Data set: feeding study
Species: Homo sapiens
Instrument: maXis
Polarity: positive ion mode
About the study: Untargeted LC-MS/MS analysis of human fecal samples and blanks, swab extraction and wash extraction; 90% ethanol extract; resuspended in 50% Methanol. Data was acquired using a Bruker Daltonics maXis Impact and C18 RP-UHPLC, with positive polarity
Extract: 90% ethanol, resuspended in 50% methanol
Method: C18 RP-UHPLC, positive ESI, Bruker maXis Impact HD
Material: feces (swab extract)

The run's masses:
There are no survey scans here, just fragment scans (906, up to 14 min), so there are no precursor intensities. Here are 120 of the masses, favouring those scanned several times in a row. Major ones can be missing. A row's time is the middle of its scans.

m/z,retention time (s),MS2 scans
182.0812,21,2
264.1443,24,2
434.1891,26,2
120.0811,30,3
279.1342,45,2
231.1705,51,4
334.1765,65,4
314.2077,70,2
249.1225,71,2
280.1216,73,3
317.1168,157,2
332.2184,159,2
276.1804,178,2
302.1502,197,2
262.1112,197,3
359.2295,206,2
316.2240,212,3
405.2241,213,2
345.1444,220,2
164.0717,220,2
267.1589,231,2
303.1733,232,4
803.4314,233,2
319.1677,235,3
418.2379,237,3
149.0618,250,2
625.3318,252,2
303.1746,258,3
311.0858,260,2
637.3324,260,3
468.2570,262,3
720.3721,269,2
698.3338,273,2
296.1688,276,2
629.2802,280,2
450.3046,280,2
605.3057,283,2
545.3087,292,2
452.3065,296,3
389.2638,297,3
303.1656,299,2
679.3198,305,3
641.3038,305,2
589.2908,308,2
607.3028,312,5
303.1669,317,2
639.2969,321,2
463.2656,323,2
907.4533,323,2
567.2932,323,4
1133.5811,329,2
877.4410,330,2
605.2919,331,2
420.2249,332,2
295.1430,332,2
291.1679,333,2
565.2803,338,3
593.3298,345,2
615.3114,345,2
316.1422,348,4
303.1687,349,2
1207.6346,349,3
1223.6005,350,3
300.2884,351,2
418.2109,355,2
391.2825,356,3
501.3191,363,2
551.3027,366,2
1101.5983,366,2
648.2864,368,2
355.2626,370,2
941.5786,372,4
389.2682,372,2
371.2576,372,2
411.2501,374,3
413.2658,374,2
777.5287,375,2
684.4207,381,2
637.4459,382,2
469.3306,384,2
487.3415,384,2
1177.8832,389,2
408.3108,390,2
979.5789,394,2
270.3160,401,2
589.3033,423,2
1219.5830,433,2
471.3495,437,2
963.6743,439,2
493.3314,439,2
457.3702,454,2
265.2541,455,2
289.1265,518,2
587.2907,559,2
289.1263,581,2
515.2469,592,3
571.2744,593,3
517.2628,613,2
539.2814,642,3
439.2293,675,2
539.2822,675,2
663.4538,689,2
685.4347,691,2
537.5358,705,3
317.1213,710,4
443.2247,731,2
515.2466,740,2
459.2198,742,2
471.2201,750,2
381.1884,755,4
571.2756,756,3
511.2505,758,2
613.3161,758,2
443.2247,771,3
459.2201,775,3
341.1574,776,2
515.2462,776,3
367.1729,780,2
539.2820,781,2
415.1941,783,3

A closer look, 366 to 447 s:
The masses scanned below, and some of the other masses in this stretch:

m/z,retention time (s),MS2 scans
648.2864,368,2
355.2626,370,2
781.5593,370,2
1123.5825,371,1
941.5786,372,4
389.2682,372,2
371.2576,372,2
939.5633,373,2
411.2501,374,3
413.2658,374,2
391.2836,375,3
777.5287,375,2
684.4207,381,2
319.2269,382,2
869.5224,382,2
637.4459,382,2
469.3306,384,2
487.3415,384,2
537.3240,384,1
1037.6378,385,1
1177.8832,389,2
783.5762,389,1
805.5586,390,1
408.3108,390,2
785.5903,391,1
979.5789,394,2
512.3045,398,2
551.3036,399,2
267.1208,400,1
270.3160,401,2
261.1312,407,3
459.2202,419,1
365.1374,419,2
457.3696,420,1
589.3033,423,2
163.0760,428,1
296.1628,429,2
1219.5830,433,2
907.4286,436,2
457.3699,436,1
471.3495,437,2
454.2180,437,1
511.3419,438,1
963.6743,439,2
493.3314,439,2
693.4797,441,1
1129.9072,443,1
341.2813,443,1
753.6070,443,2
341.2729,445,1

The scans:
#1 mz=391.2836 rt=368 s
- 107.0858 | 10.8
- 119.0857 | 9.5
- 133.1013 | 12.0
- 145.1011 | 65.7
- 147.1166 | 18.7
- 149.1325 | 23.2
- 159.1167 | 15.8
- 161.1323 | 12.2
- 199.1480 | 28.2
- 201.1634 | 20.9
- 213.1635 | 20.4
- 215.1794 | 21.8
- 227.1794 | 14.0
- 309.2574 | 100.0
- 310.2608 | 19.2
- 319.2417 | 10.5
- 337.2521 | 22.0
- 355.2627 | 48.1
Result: Putatively 12-Ketolithocholic acid (C24H38O4, [M+H]+): CC12C(=O)CC3C(CCC4CC(O)CCC43C)C1CCC2C(C)CCC(=O)O.
Peak formulas, by exact mass:
355.2627 C24H35O2+
337.2521 C24H33O+
319.2417 C24H31+
309.2574 C23H33+
227.1794 C17H23+
215.1794 C16H23+
213.1635 C16H21+
201.1634 C15H21+
199.1480 C15H19+
161.1323 C12H17+
159.1167 C12H15+
149.1325 C11H17+
147.1166 C11H15+
145.1011 C11H13+
133.1013 C10H13+
119.0857 C9H11+
107.0858 C8H11+

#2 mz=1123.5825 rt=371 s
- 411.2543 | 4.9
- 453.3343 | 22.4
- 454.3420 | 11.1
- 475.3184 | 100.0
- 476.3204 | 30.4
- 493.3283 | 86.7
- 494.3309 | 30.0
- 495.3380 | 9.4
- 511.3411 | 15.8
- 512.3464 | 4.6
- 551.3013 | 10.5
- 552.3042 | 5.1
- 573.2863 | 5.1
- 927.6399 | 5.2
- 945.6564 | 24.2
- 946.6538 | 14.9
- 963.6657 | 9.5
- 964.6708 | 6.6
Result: C60H92NaO14S2+; most likely C30H46O7S as [2M+Na]+. No structure assigned. Another ion of the same compound would help confirm this.
Peak formulas, by exact mass:
945.6564 C58H89O10+

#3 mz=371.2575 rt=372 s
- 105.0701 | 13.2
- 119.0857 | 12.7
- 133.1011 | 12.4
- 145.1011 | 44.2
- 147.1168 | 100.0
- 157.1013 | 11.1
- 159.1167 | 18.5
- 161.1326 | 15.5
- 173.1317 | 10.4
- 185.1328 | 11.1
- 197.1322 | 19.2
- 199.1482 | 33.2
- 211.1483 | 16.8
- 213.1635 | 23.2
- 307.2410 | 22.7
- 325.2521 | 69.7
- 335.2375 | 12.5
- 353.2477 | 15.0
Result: Ion formula C24H35O3+; adduct and structure open. This scan alone may not settle the call.
Peak formulas, by exact mass:
353.2477 C24H33O2+
335.2375 C24H31O+
325.2521 C23H33O+
307.2410 C23H31+
213.1635 C16H21+
211.1483 C16H19+
199.1482 C15H19+
197.1322 C15H17+
185.1328 C14H17+
173.1317 C13H17+
161.1326 C12H17+
159.1167 C12H15+
157.1013 C12H13+
147.1168 C11H15+
145.1011 C11H13+
133.1011 C10H13+
119.0857 C9H11+
105.0701 C8H9+

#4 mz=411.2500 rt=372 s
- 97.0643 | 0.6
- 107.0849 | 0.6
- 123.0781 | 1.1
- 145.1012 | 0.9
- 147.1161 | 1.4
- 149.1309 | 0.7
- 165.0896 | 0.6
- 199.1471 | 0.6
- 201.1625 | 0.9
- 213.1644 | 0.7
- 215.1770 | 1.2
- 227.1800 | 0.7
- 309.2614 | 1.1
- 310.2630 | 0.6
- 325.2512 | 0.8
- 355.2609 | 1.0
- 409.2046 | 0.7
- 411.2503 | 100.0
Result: C24H36NaO4+; most likely C24H36O4 as [M+Na]+. No structure assigned. This scan alone may not settle the call.
Peak formulas, by exact mass:
411.2503 precursor
325.2512 C21H34NaO+
309.2614 C23H33+
213.1644 C16H21+
145.1012 C11H13+
Structure candidates for C24H36O4 [M+Na]+, most likely first:
3,12-Diketocholanic acid, CC(CCC(=O)O)C1CCC2C3CCC4CC(=O)CCC4(C)C3CC(=O)C12C: 0.40
7alpha-hydroxy-3-oxochol-4-en-24-oate, CC(CCC(=O)O)C1CCC2C3C(O)CC4=CC(=O)CCC4(C)C3CCC12C: 0.20
3,6-Diketocholanic acid, CC(CCC(=O)O)C1CCC2C3CC(=O)C4CC(=O)CCC4(C)C3CCC12C: 0.07
something else: 0.33

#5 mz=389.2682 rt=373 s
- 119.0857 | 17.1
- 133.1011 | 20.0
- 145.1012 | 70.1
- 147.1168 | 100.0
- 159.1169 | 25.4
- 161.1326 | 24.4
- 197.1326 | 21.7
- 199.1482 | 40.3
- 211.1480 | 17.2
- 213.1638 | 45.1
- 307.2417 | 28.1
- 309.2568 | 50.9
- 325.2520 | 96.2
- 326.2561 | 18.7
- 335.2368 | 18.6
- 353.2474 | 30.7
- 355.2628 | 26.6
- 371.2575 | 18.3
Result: Elutes with scan 4, and together they fit one molecule, C24H36O4, as [M+Na]+ there and [M+H]+ here. The ion is then C24H37O4+.
Peak formulas, by exact mass:
371.2575 C24H35O3+
353.2474 C24H33O2+
335.2368 C24H31O+
325.2520 C23H33O+
309.2568 C23H33+
307.2417 C23H31+
213.1638 C16H21+
211.1480 C16H19+
199.1482 C15H19+
197.1326 C15H17+
161.1326 C12H17+
159.1169 C12H15+
147.1168 C11H15+
145.1012 C11H13+
133.1011 C10H13+
119.0857 C9H11+

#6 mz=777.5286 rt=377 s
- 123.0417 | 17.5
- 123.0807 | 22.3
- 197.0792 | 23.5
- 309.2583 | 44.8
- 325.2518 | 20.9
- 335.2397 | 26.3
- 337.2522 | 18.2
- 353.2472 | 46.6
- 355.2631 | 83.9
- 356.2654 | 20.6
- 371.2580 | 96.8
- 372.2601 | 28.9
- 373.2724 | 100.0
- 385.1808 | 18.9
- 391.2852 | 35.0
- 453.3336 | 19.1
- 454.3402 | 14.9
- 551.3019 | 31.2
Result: Ion formula probably C48H73O8+. This scan alone may not settle the call.
Peak formulas, by exact mass:
551.3019 C33H43O7+
453.3336 C30H45O3+
391.2852 C24H39O4+
385.1808 C26H25O3+
373.2724 C24H37O3+
371.2580 C24H35O3+
355.2631 C24H35O2+
353.2472 C24H33O2+
337.2522 C24H33O+
325.2518 C23H33O+
309.2583 C23H33+
197.0792 C10H13O4+

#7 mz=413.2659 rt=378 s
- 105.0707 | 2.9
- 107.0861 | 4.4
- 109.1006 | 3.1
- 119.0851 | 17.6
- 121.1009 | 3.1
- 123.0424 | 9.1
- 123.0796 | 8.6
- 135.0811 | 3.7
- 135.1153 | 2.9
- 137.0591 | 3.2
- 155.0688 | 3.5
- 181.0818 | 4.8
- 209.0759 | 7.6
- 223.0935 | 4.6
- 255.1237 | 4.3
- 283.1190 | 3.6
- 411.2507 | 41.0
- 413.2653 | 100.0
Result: Comes out with scan 1, and together they fit one molecule, C24H38O4, as [M+H]+ there and [M+Na]+ here. The ion is then C24H38NaO4+.

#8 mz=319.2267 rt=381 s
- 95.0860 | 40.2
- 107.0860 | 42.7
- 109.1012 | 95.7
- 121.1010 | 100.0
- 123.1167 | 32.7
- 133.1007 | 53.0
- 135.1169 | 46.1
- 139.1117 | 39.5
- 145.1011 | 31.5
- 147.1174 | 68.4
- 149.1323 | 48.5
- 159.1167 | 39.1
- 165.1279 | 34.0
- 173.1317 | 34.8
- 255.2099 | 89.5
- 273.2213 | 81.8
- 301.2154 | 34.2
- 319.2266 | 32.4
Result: Ion formula C20H31O3+; adduct and structure open. Class: Prenol lipids.
Peak formulas, by exact mass:
319.2266 precursor
301.2154 C20H29O2+
273.2213 C19H29O+
255.2099 C19H27+
173.1317 C13H17+
165.1279 C11H17O+
159.1167 C12H15+
149.1323 C11H17+
147.1174 C11H15+
145.1011 C11H13+
139.1117 C9H15O+
135.1169 C10H15+
133.1007 C10H13+
123.1167 C9H15+
121.1010 C9H13+
109.1012 C8H13+
107.0860 C8H11+
95.0860 C7H11+

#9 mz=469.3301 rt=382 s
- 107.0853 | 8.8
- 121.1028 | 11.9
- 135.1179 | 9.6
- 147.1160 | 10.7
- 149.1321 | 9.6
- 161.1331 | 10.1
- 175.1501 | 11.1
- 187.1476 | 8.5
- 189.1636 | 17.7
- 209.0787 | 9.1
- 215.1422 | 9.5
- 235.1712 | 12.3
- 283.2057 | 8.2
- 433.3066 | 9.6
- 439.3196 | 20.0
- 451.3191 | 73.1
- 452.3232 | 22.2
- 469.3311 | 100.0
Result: [M+H]+ of C30H44O4; a weak lead is 3-oxoglycyrrhetinic acid, CC1(C(=O)O)CCC2(C)CCC3(C)C(=CC(=O)C4C5(C)CCC(=O)C(C)(C)C5CCC43C)C2C1 or something close to it.
Peak formulas, by exact mass:
469.3311 precursor
451.3191 C30H43O3+
439.3196 C29H43O3+
433.3066 C30H41O2+
283.2057 C20H27O+
235.1712 C15H23O2+
215.1422 C15H19O+
209.0787 C11H13O4+
189.1636 C14H21+
187.1476 C14H19+
175.1501 C13H19+
161.1331 C12H17+
149.1321 C11H17+
147.1160 C11H15+
135.1179 C10H15+
121.1028 C9H13+
107.0853 C8H11+
Structure candidates for C30H44O4 [M+H]+, most likely first:
3-oxoglycyrrhetinic acid, CC1(C(=O)O)CCC2(C)CCC3(C)C(=CC(=O)C4C5(C)CCC(=O)C(C)(C)C5CCC43C)C2C1: 0.21
something else: 0.79

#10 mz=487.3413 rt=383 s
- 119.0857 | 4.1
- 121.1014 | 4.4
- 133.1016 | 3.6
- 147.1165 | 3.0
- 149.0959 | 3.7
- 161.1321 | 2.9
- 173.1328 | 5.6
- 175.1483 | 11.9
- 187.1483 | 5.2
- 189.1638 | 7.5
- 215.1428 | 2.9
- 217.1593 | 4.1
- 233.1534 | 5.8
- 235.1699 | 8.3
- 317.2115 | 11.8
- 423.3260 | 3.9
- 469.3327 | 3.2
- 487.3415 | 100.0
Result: Ion formula C30H47O5+; adduct and structure open.
Peak formulas, by exact mass:
487.3415 precursor
469.3327 C30H45O4+
423.3260 C29H43O2+
317.2115 C20H29O3+
235.1699 C15H23O2+
233.1534 C15H21O2+
217.1593 C15H21O+
215.1428 C15H19O+
189.1638 C14H21+
187.1483 C14H19+
175.1483 C13H19+
173.1328 C13H17+
161.1321 C12H17+
149.0959 C10H13O+
147.1165 C11H15+
133.1016 C10H13+
121.1014 C9H13+
119.0857 C9H11+

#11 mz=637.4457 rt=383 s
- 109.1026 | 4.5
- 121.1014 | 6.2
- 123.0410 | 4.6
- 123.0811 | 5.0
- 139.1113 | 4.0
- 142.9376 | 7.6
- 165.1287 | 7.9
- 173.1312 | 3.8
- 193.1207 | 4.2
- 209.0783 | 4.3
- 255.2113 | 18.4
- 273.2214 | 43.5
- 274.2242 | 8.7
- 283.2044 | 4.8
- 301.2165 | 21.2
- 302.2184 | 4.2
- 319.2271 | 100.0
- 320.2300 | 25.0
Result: Ion formula C40H61O6+; adduct and structure open.
Peak formulas, by exact mass:
319.2271 C20H31O3+
301.2165 C20H29O2+
283.2044 C20H27O+
273.2214 C19H29O+
255.2113 C19H27+
193.1207 C12H17O2+
165.1287 C11H17O+
139.1113 C9H15O+
121.1014 C9H13+
109.1026 C8H13+

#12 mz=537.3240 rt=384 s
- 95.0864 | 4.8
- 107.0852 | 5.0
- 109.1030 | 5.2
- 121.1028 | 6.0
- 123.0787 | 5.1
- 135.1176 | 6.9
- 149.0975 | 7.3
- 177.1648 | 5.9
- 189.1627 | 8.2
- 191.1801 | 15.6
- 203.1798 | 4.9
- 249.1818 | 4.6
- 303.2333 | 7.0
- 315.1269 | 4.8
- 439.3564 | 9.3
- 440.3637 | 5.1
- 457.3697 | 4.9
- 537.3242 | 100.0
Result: Losses from the precursor: SO3 to 457.3697. Fragments with one fitting formula: 135.1176 C10H15+, 121.1028 C9H13+, 109.1030 C8H13+, 95.0864 C7H11+. Formula: undetermined. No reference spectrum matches.

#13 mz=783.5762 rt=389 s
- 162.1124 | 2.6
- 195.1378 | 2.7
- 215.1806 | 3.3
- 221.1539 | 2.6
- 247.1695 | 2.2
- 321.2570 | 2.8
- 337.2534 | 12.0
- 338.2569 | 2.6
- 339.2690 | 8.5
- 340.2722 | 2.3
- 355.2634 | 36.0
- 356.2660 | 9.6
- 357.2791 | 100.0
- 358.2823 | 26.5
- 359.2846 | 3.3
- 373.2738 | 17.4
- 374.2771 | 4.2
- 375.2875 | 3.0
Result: [M+H]+ of C48H78O8; a weak lead is CC(CCC(=O)O)C1CCC2C3C(O)CC4CC(OC(=O)CCC(C)C5CCC6C7C(O)CC8CC(O)CCC8(C)C7CC(O)C56C)CCC4(C)C3CCC12C or something close to it.
Peak formulas, by exact mass:
373.2738 C24H37O3+
357.2791 C24H37O2+
355.2634 C24H35O2+
339.2690 C24H35O+
337.2534 C24H33O+
Structure candidates for C48H78O8 [M+H]+, most likely first:
CC(CCC(=O)O)C1CCC2C3C(O)CC4CC(OC(=O)CCC(C)C5CCC6C7C(O)CC8CC(O)CCC8(C)C7CC(O)C56C)CCC4(C)C3CCC12C: 0.24
CC(CCC(=O)OC1CCC2(C)C(C1)CC(O)C1C2CC(O)C2(C)C(C(C)CCC(=O)O)CCC12)C1CCC2C3CCC4CC(O)CCC4(C)C3CC(O)C12C: 0.10
CC(CCC(=O)OC1CCC2(C)C(C1)CC(O)C1C2CC(O)C2(C)C(C(C)CCC(=O)O)CCC12)C1CCC2C3C(O)CC4CC(O)CCC4(C)C3CCC12C: 0.07
something else: 0.59

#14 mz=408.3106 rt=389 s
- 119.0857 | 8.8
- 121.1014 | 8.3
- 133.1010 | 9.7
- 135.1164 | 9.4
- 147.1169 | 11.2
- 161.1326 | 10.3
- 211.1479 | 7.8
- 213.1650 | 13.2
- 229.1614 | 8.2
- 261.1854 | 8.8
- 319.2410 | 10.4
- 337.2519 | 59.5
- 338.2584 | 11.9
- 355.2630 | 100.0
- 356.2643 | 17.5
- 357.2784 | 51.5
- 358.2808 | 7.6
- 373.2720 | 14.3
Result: [M+NH4]+ of C24H38O4; a weak lead is 7alpha-hydroxy-3-oxo-5beta-cholan-24-oate, CC(CCC(=O)O)C1CCC2C3C(O)CC4CC(=O)CCC4(C)C3CCC12C or something close to it.
Peak formulas, by exact mass:
373.2720 C24H37O3+
355.2630 C24H35O2+
337.2519 C24H33O+
319.2410 C24H31+
261.1854 C17H25O2+
213.1650 C16H21+
211.1479 C16H19+
161.1326 C12H17+
147.1169 C11H15+
135.1164 C10H15+
133.1010 C10H13+
121.1014 C9H13+
119.0857 C9H11+
Structure candidates for C24H38O4 [M+NH4]+, most likely first:
7alpha-hydroxy-3-oxo-5beta-cholan-24-oate, CC(CCC(=O)O)C1CCC2C3C(O)CC4CC(=O)CCC4(C)C3CCC12C: 0.41
12alpha-hydroxy-3-oxo-5beta-cholan-24-oate, CC(CCC(=O)O)C1CCC2C3CCC4CC(=O)CCC4(C)C3CC(O)C12C: 0.24
3beta-Hydroxy-11-oxo-5beta-cholan-24-oic Acid, CC(CCC(=O)O)C1CCC2C3CCC4CC(O)CCC4(C)C3C(=O)CC12C: 0.06
CC(CCC(=O)O)C1CCC2C3CC(=O)C4CC(O)CCC4(C)C3CCC12C: 0.05
something else: 0.24

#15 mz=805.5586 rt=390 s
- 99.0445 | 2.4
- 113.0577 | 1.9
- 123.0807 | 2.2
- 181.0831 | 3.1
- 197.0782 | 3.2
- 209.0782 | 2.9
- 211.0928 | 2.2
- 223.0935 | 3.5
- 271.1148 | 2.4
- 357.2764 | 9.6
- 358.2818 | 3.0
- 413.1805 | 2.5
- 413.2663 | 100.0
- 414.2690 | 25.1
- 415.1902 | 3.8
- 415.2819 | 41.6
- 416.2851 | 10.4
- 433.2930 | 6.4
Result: Comes out with scan 13, and the two masses fit one molecule, C48H78O8, as [M+H]+ there and [M+Na]+ here. [M+Na]+ of C48H78O8; a weak lead is CC(CCC(=O)O)C1CCC2C3C(O)CC4CC(OC(=O)CCC(C)C5CCC6C7C(O)CC8CC(O)CCC8(C)C7CC(O)C56C)CCC4(C)C3CCC12C or something close to it. Another ion of the same compound would help confirm this.

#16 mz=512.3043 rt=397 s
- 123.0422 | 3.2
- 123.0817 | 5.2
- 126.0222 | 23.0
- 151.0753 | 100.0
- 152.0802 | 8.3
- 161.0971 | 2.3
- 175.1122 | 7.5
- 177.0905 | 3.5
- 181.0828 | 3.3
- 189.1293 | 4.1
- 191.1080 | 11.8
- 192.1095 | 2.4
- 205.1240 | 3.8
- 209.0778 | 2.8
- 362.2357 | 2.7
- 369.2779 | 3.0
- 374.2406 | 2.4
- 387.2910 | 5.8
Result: C27H46NO6S+; most likely C27H45NO6S as [M+H]+. No structure assigned.
Peak formulas, by exact mass:
175.1122 C12H15O+
151.0753 C9H11O2+
126.0222 C2H8NO3S+
Structure candidates for C27H45NO6S [M+H]+, most likely first:
Cc1c(O)cc2c(c1C)OC(C)(CCCC(C)CCCC(C)CCC(=O)NCCS(=O)(=O)O)CC2 (in silico): 0.17
something else: 0.83

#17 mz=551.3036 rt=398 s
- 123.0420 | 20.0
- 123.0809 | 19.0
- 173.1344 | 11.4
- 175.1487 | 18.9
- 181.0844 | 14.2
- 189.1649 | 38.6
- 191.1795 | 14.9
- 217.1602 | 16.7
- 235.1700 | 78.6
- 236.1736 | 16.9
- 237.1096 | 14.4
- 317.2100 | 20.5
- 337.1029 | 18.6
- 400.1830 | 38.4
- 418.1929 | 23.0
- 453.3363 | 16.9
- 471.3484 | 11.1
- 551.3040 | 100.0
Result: Losses from the precursor: SO3 to 471.3484. Formula: undetermined. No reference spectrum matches.

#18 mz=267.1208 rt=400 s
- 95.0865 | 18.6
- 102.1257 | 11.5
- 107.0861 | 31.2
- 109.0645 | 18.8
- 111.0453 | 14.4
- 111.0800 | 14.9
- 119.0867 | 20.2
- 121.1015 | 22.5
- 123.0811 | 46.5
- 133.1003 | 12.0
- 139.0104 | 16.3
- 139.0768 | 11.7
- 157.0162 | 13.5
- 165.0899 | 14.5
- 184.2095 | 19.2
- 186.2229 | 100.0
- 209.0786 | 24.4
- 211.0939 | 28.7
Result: Fragments with one fitting formula: 95.0865 C7H11+. Formula: undetermined. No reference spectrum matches.

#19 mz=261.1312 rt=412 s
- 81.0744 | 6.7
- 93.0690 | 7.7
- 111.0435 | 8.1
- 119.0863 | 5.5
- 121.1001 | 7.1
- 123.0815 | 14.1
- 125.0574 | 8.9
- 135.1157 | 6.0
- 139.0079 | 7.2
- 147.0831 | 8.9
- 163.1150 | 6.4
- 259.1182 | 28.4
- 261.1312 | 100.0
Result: Ranked ion formulas (unconfirmed): C16H21OS+ 0.51. Assuming C16H21OS+: assigned product ions: 147.0831 C7H15OS+, 135.1157 C10H15+, 121.1001 C9H13+, 119.0863 C9H11+, 93.0690 C7H9+. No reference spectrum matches.

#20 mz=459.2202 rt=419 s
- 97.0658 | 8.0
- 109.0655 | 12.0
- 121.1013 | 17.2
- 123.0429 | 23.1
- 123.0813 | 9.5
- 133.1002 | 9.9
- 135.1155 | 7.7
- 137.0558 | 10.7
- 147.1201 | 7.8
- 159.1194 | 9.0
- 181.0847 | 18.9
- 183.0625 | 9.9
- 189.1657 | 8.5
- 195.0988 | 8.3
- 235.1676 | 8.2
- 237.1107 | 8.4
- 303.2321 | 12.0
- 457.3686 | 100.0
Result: Formula: undetermined. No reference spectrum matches.

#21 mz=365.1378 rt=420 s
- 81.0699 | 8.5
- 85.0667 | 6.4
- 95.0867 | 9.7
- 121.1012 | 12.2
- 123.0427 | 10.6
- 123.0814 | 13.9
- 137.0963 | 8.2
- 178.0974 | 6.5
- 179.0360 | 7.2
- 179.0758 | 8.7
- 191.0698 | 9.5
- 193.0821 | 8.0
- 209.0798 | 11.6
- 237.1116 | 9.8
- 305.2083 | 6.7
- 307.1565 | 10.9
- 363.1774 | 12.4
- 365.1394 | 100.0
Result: Ion formula probably C20H22NaO5+. This scan alone may not settle the call.
Peak formulas, by exact mass:
365.1394 precursor
193.0821 C9H14NaO3+
179.0360 C9H7O4+
137.0963 C9H13O+
121.1012 C9H13+
95.0867 C7H11+
85.0667 C5H9O+
81.0699 C6H9+

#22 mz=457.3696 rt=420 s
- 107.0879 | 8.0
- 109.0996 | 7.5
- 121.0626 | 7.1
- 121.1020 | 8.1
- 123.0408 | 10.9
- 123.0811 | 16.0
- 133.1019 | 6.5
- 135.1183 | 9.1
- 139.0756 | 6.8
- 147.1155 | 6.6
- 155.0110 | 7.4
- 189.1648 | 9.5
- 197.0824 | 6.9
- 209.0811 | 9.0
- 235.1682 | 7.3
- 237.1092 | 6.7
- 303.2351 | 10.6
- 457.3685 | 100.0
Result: Ion formula C30H49O3+; adduct and structure open.
Peak formulas, by exact mass:
457.3685 precursor
303.2351 C20H31O2+
235.1682 C15H23O2+
189.1648 C14H21+
147.1155 C11H15+
139.0756 C8H11O2+
135.1183 C10H15+
133.1019 C10H13+
121.1020 C9H13+
109.0996 C8H13+

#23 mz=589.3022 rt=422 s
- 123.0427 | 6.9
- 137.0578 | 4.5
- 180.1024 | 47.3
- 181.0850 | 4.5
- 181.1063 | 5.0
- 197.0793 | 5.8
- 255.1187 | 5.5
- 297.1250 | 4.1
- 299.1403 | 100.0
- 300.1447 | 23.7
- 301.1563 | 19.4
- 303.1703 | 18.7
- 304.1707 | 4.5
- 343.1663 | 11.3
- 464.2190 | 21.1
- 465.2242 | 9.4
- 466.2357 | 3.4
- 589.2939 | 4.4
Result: C33H41N4O6+; most likely C33H40N4O6 as [M+H]+. No structure assigned.
Peak formulas, by exact mass:
304.1707 C21H22NO+
255.1187 C20H15+
181.0850 C10H13O3+
180.1024 C10H14NO2+
Structure candidates for C33H40N4O6 [M+H]+, most likely first:
C=CC1=C(C)C(Cc2[nH]c(Cc3[nH]c(CC4NC(=O)C(C)=C4C=C)c(C)c3CCC(=O)O)c(CCC(=O)O)c2C)NC1=O: 0.22
something else: 0.78

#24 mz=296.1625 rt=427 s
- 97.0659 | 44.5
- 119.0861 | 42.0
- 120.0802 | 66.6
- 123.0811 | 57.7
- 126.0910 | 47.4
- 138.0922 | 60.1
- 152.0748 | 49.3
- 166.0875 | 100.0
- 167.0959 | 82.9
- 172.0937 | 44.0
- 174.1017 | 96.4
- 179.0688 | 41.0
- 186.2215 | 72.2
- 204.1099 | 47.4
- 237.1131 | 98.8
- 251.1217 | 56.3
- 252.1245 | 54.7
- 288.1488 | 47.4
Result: Formula: undetermined. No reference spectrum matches.

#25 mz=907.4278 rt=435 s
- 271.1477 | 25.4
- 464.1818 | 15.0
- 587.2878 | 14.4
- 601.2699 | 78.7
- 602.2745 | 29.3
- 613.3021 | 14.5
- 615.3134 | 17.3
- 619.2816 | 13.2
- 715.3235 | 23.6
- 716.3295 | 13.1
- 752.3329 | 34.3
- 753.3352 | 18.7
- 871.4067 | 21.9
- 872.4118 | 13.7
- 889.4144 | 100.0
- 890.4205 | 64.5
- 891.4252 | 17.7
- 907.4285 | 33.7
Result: Losses from the precursor: H2O to 889.4144, 2 H2O to 871.4067. Formula: undetermined. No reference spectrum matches.

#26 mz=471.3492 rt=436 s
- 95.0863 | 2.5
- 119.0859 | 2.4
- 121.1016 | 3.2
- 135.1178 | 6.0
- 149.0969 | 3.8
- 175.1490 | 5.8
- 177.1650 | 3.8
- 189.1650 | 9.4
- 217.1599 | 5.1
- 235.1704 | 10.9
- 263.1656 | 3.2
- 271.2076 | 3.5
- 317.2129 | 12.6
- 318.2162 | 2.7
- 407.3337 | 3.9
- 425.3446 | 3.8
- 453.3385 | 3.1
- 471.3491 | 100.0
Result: Ion formula C30H47O4+; adduct and structure open. This scan alone may not settle the call.
Peak formulas, by exact mass:
471.3491 precursor
453.3385 C30H45O3+
425.3446 C29H45O2+
407.3337 C29H43O+
317.2129 C20H29O3+
271.2076 C19H27O+
263.1656 C16H23O3+
235.1704 C15H23O2+
217.1599 C15H21O+
189.1650 C14H21+
177.1650 C13H21+
175.1490 C13H19+
149.0969 C10H13O+
135.1178 C10H15+
121.1016 C9H13+
119.0859 C9H11+
95.0863 C7H11+

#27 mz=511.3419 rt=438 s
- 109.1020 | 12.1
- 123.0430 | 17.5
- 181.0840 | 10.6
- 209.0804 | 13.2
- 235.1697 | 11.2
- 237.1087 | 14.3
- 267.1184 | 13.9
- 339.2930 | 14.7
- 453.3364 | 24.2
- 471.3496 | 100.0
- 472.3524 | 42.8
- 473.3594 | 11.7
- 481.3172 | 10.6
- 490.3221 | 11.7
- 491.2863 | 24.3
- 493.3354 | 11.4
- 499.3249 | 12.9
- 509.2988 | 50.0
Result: Losses from the precursor: H2O to 493.3354. Fragments with one fitting formula: 109.1020 C8H13+. Formula: undetermined. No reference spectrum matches.

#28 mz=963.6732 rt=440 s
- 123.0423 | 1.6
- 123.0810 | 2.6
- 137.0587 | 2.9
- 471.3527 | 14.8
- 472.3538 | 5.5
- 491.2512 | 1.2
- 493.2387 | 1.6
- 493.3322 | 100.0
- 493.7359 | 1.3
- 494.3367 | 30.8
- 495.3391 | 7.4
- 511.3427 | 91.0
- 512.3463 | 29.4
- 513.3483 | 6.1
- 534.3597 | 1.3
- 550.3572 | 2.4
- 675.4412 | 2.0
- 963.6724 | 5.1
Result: Ion formula C60H92NaO8+; adduct and structure open. Class: Prenol lipids.
Peak formulas, by exact mass:
963.6724 precursor
471.3527 C30H47O4+

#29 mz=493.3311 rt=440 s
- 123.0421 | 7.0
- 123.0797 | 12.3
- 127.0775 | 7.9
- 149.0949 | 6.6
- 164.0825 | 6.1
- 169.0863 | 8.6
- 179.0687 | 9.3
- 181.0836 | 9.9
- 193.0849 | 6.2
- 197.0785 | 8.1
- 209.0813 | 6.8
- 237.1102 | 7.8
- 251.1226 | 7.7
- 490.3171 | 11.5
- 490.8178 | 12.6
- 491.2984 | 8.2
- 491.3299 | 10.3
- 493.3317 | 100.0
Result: Ion formula probably C30H46NaO4+. Another ion of the same compound would help confirm this.
Peak formulas, by exact mass:
209.0813 C11H13O4+
197.0785 C8H14NaO4+
181.0836 C8H14NaO3+
169.0863 C9H13O3+
123.0421 C5H8NaO2+

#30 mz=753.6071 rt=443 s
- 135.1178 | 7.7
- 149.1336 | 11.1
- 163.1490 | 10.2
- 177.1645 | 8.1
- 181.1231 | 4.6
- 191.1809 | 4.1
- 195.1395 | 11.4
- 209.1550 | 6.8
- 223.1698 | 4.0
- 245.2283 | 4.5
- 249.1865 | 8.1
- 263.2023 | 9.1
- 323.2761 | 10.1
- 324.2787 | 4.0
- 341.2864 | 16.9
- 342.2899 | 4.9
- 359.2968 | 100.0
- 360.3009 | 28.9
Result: Ion formula C48H81O6+; adduct and structure open.
Peak formulas, by exact mass:
359.2968 C24H39O2+
341.2864 C24H37O+
323.2761 C24H35+
263.2023 C17H27O2+
249.1865 C16H25O2+
245.2283 C18H29+
223.1698 C14H23O2+
209.1550 C13H21O2+
195.1395 C12H19O2+
191.1809 C14H23+
181.1231 C11H17O2+
177.1645 C13H21+
163.1490 C12H19+
149.1336 C11H17+
135.1178 C10H15+

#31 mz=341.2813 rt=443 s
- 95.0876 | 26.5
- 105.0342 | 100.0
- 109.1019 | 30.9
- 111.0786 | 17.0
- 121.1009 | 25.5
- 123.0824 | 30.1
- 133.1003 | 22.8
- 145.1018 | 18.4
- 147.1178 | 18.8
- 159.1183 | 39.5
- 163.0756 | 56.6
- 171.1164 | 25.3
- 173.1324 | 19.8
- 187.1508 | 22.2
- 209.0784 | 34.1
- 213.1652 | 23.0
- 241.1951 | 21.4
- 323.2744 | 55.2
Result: Ion formula C24H37O+; adduct and structure open. This scan alone may not settle the call.
Peak formulas, by exact mass:
323.2744 C24H35+
241.1951 C18H25+
213.1652 C16H21+
173.1324 C13H17+
171.1164 C13H15+
159.1183 C12H15+
147.1178 C11H15+
145.1018 C11H13+
133.1003 C10H13+
121.1009 C9H13+
109.1019 C8H13+
105.0342 C7H5O+

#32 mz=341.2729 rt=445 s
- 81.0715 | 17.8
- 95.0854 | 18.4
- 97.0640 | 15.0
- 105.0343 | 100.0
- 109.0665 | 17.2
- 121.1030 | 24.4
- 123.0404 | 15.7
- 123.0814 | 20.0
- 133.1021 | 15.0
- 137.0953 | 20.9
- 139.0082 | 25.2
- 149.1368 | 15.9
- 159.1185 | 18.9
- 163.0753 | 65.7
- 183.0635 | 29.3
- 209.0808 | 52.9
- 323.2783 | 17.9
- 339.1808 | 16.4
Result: Ion formula probably C20H37O4+. This scan alone may not settle the call.
Peak formulas, by exact mass:
163.0753 C10H11O2+
159.1185 C12H15+
137.0953 C9H13O+
133.1021 C10H13+
121.1030 C9H13+
109.0665 C7H9O+
105.0343 C7H5O+
97.0640 C6H9O+
95.0854 C7H11+
81.0715 C6H9+

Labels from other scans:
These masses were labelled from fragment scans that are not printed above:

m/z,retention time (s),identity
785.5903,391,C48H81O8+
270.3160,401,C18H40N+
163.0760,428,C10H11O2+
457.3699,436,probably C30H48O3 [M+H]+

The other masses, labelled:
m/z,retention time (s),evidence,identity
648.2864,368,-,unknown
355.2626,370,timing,probably [M+H-2H2O]+ of the molecule that gives 391.2836 (putatively 12-Ketolithocholic acid)
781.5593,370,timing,probably [2M+H]+ of the molecule that gives 391.2836 (putatively 12-Ketolithocholic acid)
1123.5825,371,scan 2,probably C30H46O7S [2M+Na]+
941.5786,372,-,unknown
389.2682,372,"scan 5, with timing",probably [M+H]+ of the molecule that gives 411.2501 (C24H36O4)
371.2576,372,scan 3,probably C24H35O3+
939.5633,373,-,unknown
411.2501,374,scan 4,probably C24H36O4 [M+Na]+
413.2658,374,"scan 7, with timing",probably [M+Na]+ of the molecule that gives 391.2836 (putatively 12-Ketolithocholic acid)
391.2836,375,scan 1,"putatively 12-Ketolithocholic acid, C24H38O4 [M+H]+"
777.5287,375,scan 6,tentatively C48H73O8+
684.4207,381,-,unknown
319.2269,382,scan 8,C20H31O3+
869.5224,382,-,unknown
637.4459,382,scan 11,C40H61O6+
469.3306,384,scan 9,"tentatively 3-oxoglycyrrhetinic acid or an isomer, C30H44O4 [M+H]+"
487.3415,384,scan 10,C30H47O5+
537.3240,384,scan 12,unknown
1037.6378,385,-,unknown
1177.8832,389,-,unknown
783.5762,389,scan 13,"tentatively CC(CCC(=O)O)C1CCC2C3C(O)CC4CC(OC(=O)CCC(C)C5CCC6C7C(O)CC8CC(O)CCC8(C)C7CC(O)C56C)CCC4(C)C3CCC12C or an isomer, C48H78O8 [M+H]+"
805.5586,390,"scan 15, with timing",probably [M+Na]+ of the molecule that gives 783.5762 (C48H78O8)
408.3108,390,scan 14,"tentatively 7alpha-hydroxy-3-oxo-5beta-cholan-24-oate or an isomer, C24H38O4 [M+NH4]+"
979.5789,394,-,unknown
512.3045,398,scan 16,probably C27H45NO6S [M+H]+
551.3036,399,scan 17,unknown
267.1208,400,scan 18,unknown
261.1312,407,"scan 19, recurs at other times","unknown (perhaps background, or a peak's tail)"
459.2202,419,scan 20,unknown
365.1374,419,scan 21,tentatively C20H22NaO5+
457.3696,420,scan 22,C30H49O3+
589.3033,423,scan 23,probably C33H40N4O6 [M+H]+
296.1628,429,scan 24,unknown
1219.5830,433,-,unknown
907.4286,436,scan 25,unknown
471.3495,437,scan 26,probably C30H47O4+
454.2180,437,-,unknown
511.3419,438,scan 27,unknown
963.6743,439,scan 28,C60H92NaO8+
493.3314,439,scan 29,tentatively C30H46NaO4+
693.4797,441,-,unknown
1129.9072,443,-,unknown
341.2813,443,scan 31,probably C24H37O+
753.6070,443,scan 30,C48H81O6+
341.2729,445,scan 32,tentatively C20H37O4+

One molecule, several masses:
- At 374 s, 2 masses probably come from one molecule, C24H36O4: 411.2501 [M+Na]+ and 389.2682 [M+H]+.
- At 375 s, 4 masses probably come from one molecule, putatively 12-Ketolithocholic acid (C24H38O4): 391.2836 [M+H]+, 413.2658 [M+Na]+, 355.2626 [M+H-2H2O]+ and 781.5593 [2M+H]+.
- At 389 s, 2 masses probably come from one molecule, tentatively CC(CCC(=O)O)C1CCC2C3C(O)CC4CC(OC(=O)CCC(C)C5CCC6C7C(O)CC8CC(O)CCC8(C)C7CC(O)C56C)CCC4(C)C3CCC12C or an isomer (C48H78O8): 783.5762 [M+H]+ and 805.5586 [M+Na]+.